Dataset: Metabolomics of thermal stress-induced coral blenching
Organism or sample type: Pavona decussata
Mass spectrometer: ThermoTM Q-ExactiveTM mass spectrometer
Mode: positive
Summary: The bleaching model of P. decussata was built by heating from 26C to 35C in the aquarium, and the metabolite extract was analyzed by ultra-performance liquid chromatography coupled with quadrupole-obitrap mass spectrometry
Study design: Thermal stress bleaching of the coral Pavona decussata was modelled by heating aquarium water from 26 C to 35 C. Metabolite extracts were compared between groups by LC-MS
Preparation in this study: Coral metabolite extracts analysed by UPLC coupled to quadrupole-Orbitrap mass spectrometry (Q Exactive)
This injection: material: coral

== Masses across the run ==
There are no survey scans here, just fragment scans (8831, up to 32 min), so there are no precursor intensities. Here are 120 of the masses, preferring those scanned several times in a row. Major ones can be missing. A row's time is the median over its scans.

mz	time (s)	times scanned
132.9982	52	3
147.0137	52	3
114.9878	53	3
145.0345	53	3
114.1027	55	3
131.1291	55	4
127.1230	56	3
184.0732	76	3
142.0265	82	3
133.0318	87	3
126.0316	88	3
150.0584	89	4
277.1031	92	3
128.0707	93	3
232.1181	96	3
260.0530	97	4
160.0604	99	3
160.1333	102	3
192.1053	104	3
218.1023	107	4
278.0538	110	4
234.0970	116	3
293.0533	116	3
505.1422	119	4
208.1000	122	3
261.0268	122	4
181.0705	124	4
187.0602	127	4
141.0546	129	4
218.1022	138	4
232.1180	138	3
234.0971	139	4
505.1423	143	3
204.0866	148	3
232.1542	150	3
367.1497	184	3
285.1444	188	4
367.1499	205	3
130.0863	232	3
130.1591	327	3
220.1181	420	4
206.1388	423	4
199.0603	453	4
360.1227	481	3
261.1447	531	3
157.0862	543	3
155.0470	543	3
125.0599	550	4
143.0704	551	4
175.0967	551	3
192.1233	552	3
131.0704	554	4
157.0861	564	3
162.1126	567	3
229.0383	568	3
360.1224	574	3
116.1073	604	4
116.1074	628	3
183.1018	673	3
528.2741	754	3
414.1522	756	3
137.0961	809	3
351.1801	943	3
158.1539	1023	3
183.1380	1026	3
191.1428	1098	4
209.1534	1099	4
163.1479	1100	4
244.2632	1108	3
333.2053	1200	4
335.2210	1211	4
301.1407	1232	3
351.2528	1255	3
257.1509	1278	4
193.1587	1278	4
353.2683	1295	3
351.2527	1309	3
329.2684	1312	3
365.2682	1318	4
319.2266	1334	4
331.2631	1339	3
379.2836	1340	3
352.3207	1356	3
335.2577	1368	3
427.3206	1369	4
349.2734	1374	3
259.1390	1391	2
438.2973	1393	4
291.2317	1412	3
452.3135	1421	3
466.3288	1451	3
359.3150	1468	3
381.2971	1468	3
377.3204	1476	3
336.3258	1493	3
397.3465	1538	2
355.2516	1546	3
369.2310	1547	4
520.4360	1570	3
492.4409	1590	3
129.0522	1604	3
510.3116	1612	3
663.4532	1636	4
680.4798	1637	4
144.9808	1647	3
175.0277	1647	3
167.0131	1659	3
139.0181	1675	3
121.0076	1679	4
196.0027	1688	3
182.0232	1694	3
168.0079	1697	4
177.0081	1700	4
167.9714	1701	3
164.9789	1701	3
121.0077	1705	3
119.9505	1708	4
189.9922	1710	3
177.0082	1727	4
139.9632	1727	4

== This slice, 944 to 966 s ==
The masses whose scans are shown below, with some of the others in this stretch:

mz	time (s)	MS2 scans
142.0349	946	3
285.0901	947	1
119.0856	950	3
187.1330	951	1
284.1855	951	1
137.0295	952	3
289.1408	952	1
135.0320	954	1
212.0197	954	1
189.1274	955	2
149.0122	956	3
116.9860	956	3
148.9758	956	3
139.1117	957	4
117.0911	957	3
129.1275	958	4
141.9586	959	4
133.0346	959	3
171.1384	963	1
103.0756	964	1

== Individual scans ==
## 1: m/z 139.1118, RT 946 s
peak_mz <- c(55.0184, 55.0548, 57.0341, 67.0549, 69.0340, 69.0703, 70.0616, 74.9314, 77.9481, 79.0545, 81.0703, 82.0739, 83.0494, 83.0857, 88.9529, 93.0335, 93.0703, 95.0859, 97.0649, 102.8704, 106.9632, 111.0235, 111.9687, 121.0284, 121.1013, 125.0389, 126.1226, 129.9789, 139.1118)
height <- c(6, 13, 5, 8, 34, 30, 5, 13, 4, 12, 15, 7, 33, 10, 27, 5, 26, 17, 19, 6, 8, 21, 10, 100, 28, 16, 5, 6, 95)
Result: The ion is C9H15O+. (p = 1.00).
Annotated peaks:
  55.0184 C3H3O+ loss of C6H12
  55.0548 C4H7+ loss of C5H8O
  57.0341 C3H5O+ loss of C6H10
  67.0549 C5H7+ loss of C4H8O
  69.0340 C4H5O+ loss of C5H10
  69.0703 C5H9+ loss of C4H6O
  79.0545 C6H7+ loss of C3H8O
  81.0703 C6H9+ loss of C3H6O
  83.0494 C5H7O+ loss of C4H8
  83.0857 C6H11+ loss of C3H4O
  93.0703 C7H9+ loss of C2H6O
  95.0859 C7H11+ loss of C2H4O
  97.0649 C6H9O+ loss of C3H6
  121.1013 C9H13+ loss of H2O
  139.1118 C9H15O+ (precursor)

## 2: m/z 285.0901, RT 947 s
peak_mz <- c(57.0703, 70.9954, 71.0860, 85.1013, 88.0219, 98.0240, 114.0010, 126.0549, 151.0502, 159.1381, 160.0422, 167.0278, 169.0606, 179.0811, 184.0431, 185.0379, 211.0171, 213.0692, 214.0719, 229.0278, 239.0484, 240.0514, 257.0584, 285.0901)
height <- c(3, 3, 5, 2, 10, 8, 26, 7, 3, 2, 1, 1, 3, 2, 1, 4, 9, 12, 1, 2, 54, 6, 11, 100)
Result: Ion formula probably C12H17N2O4S+. (p = 0.79).
Annotated peaks:
  57.0703 C4H9+
  70.9954 C3H3S+
  71.0860 C5H11+
  88.0219 C3H6NS+
  98.0240 C4H4NO2+
  114.0010 C4H4NOS+
  126.0549 C6H8NO2+
  151.0502 C7H7N2O2+
  169.0606 C7H9N2O3+
  185.0379 C7H9N2O2S+
  211.0171 C8H7N2O3S+ loss of C4H10O
  213.0692 C9H13N2O2S+ loss of C3H4O2
  239.0484 C10H11N2O3S+ loss of C2H6O
  285.0901 C12H17N2O4S+ (precursor)

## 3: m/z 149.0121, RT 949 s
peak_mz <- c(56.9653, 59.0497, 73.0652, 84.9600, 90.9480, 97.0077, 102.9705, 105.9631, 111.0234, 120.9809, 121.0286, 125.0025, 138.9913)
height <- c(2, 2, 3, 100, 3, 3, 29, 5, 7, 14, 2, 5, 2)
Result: Reads as calcium adduct ion (CaC3H9O4+). (p = 0.72)

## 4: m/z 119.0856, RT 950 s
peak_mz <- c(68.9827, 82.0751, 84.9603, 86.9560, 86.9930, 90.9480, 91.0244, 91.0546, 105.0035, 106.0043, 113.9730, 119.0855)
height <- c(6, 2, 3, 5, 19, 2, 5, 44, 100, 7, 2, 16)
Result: The ion is C9H11+. Possibly formed in the source. Much of the strong signal is not assigned to this ion.

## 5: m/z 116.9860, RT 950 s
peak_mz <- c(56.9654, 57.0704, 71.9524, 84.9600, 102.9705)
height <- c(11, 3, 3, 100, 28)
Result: Likely inorganic or metal-containing ion. (p = 0.80)

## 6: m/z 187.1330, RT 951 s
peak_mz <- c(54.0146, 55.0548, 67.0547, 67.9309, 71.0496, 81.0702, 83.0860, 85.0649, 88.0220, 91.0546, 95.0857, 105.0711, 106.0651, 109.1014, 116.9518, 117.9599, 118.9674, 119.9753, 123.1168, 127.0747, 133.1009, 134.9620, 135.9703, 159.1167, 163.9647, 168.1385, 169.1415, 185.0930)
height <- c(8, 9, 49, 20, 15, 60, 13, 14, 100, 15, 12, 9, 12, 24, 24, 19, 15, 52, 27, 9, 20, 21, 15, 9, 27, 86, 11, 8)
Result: Likely formula C10H18O3 ([M+H]+, ion C10H19O3+).

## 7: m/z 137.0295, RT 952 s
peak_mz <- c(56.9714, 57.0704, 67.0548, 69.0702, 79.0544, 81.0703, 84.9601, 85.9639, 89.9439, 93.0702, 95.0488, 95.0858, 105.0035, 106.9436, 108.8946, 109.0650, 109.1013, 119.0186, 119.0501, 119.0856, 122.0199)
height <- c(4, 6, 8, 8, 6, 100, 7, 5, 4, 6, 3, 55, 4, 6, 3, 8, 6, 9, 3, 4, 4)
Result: Formula: undetermined. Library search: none.

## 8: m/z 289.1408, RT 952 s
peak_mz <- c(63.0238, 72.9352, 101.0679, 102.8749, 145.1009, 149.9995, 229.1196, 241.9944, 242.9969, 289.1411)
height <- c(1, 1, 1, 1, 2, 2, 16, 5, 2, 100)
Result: Ion formula probably C15H22NaO4+. (p = 0.89).
Annotated peaks:
  63.0238 C5H3+
  145.1009 C11H13+
  229.1196 C13H18NaO2+ loss of C2H4O2
  289.1411 C15H22NaO4+ (precursor)
Possible structures for C15H22O4 [M+Na]+ (probability):
  CC(=O)C=C=C1C(C)(C)CC(OC(C)=O)CC1(C)O (0.20)
  CC(=O)C=CC1(O)C(C)=CC(OC(C)=O)CC1(C)C (0.06)
  CC(=O)C=CC12CC(OC(C)=O)CC(C)(C)C1(C)O2 (in silico) (0.03)
  not listed (0.71)

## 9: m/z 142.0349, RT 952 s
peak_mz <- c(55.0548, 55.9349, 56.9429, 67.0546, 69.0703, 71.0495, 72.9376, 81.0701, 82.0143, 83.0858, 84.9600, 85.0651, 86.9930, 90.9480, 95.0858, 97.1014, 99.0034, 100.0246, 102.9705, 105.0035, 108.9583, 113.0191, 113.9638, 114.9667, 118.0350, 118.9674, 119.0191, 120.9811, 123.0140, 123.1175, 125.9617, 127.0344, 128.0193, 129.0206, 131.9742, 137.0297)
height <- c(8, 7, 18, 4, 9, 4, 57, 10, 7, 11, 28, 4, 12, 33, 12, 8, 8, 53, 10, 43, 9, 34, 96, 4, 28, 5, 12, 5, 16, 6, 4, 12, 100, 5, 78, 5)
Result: Mass differences fit C2H2O to 100.0246. Formula: undetermined. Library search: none.

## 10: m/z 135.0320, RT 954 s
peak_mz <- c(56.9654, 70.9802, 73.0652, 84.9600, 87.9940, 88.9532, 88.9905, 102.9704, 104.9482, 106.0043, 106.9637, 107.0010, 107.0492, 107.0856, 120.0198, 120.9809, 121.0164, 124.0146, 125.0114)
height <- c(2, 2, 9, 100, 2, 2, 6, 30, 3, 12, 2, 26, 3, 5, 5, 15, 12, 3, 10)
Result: Reads as magnesium adduct ion (MgC3H11O2S+). (p = 0.85)

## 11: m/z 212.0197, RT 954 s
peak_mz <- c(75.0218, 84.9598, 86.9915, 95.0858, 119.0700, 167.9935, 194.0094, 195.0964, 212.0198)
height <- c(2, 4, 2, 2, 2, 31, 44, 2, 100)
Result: Likely formula C9H9NOS2 ([M+H]+, ion C9H10NOS2+). (p = 0.86). Class: Benzothiazoles.
Annotated peaks:
  167.9935 C7H6NS2+ loss of C2H4O
  194.0094 C9H8NS2+ loss of H2O
  212.0198 C9H10NOS2+ (precursor)
Possible structures for C9H9NOS2 [M+H]+ (probability):
  2-(1,3-benzothiazol-2-ylsulfanyl)ethanol, OCCSc1nc2ccccc2s1 (0.47)
  not listed (0.53)

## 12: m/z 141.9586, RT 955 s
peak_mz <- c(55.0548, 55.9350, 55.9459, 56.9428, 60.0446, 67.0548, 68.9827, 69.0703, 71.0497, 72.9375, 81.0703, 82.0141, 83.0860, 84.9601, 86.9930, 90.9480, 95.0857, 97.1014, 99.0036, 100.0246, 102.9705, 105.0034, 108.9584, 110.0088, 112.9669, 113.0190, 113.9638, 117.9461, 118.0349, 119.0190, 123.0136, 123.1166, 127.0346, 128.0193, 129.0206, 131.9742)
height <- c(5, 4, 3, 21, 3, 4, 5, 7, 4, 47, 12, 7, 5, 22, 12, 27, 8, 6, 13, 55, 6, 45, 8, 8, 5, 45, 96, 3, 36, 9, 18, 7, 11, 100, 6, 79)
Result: Reads as iron adduct ion (FeC3H4NO2+). (p = 0.93)

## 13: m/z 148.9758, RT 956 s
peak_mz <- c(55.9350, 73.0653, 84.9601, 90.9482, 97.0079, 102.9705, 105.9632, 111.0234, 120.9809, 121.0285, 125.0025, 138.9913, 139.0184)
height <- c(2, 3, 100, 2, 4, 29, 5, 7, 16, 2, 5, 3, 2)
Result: Likely inorganic or metal-containing ion. This scan alone may not settle the call. (p = 0.78)

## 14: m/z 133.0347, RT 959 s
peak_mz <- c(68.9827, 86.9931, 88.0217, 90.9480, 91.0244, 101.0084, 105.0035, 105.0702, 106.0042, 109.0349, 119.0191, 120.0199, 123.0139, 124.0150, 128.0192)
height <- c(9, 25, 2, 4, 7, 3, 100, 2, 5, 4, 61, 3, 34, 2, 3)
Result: Reads as magnesium adduct ion (MgC3H9O4+). (p = 0.97)

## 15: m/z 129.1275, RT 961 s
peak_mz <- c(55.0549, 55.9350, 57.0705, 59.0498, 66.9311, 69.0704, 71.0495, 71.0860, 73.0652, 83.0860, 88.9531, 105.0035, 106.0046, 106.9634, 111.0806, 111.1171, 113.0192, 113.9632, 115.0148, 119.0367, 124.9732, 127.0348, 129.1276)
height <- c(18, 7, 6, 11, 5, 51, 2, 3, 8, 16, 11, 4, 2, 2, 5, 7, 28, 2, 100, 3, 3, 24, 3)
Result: Likely formula C8H16O ([M+H]+, ion C8H17O+). Much of the strong signal is not assigned to this ion.

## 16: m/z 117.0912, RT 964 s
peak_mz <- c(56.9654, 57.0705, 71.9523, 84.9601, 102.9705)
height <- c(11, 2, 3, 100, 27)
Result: Ion formula probably C6H13O2+. Much of the strong signal is not assigned to this ion.

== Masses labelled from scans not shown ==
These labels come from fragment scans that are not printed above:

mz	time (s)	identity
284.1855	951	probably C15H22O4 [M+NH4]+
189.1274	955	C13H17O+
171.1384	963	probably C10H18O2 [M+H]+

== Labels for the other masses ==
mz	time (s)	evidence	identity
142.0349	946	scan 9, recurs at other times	not assigned (perhaps background, or a peak's tail)
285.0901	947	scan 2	tentatively C12H17N2O4S+
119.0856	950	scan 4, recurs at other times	probably C9H11+ (the spectrum may be mixed) (perhaps background, or a peak's tail)
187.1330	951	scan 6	probably C10H18O3 [M+H]+
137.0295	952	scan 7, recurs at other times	not assigned (perhaps background, or a peak's tail)
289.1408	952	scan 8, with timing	probably [M+Na]+ of the molecule that gives 284.1855 (C15H22O4)
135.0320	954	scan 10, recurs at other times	probably a magnesium adduct ion (perhaps background, or a peak's tail)
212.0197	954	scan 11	probably C9H9NOS2 [M+H]+
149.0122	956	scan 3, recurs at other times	probably a calcium adduct ion (perhaps background, or a peak's tail)
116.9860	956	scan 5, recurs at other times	probably an inorganic or metal-containing ion (perhaps background, or a peak's tail)
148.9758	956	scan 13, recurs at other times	probably an inorganic or metal-containing ion (perhaps background, or a peak's tail)
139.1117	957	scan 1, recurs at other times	C9H15O+ (perhaps background, or a peak's tail)
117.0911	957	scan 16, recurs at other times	tentatively C6H13O2+ (the spectrum may be mixed) (perhaps background, or a peak's tail)
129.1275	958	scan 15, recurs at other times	probably C8H16O [M+H]+ (the spectrum may be mixed) (perhaps background, or a peak's tail)
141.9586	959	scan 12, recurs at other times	probably an iron adduct ion (perhaps background, or a peak's tail)
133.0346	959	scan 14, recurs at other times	probably a magnesium adduct ion (perhaps background, or a peak's tail)
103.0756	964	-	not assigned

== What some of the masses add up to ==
- At 951 s, 2 masses probably come from one molecule, C15H22O4: 284.1855 [M+NH4]+ and 289.1408 [M+Na]+.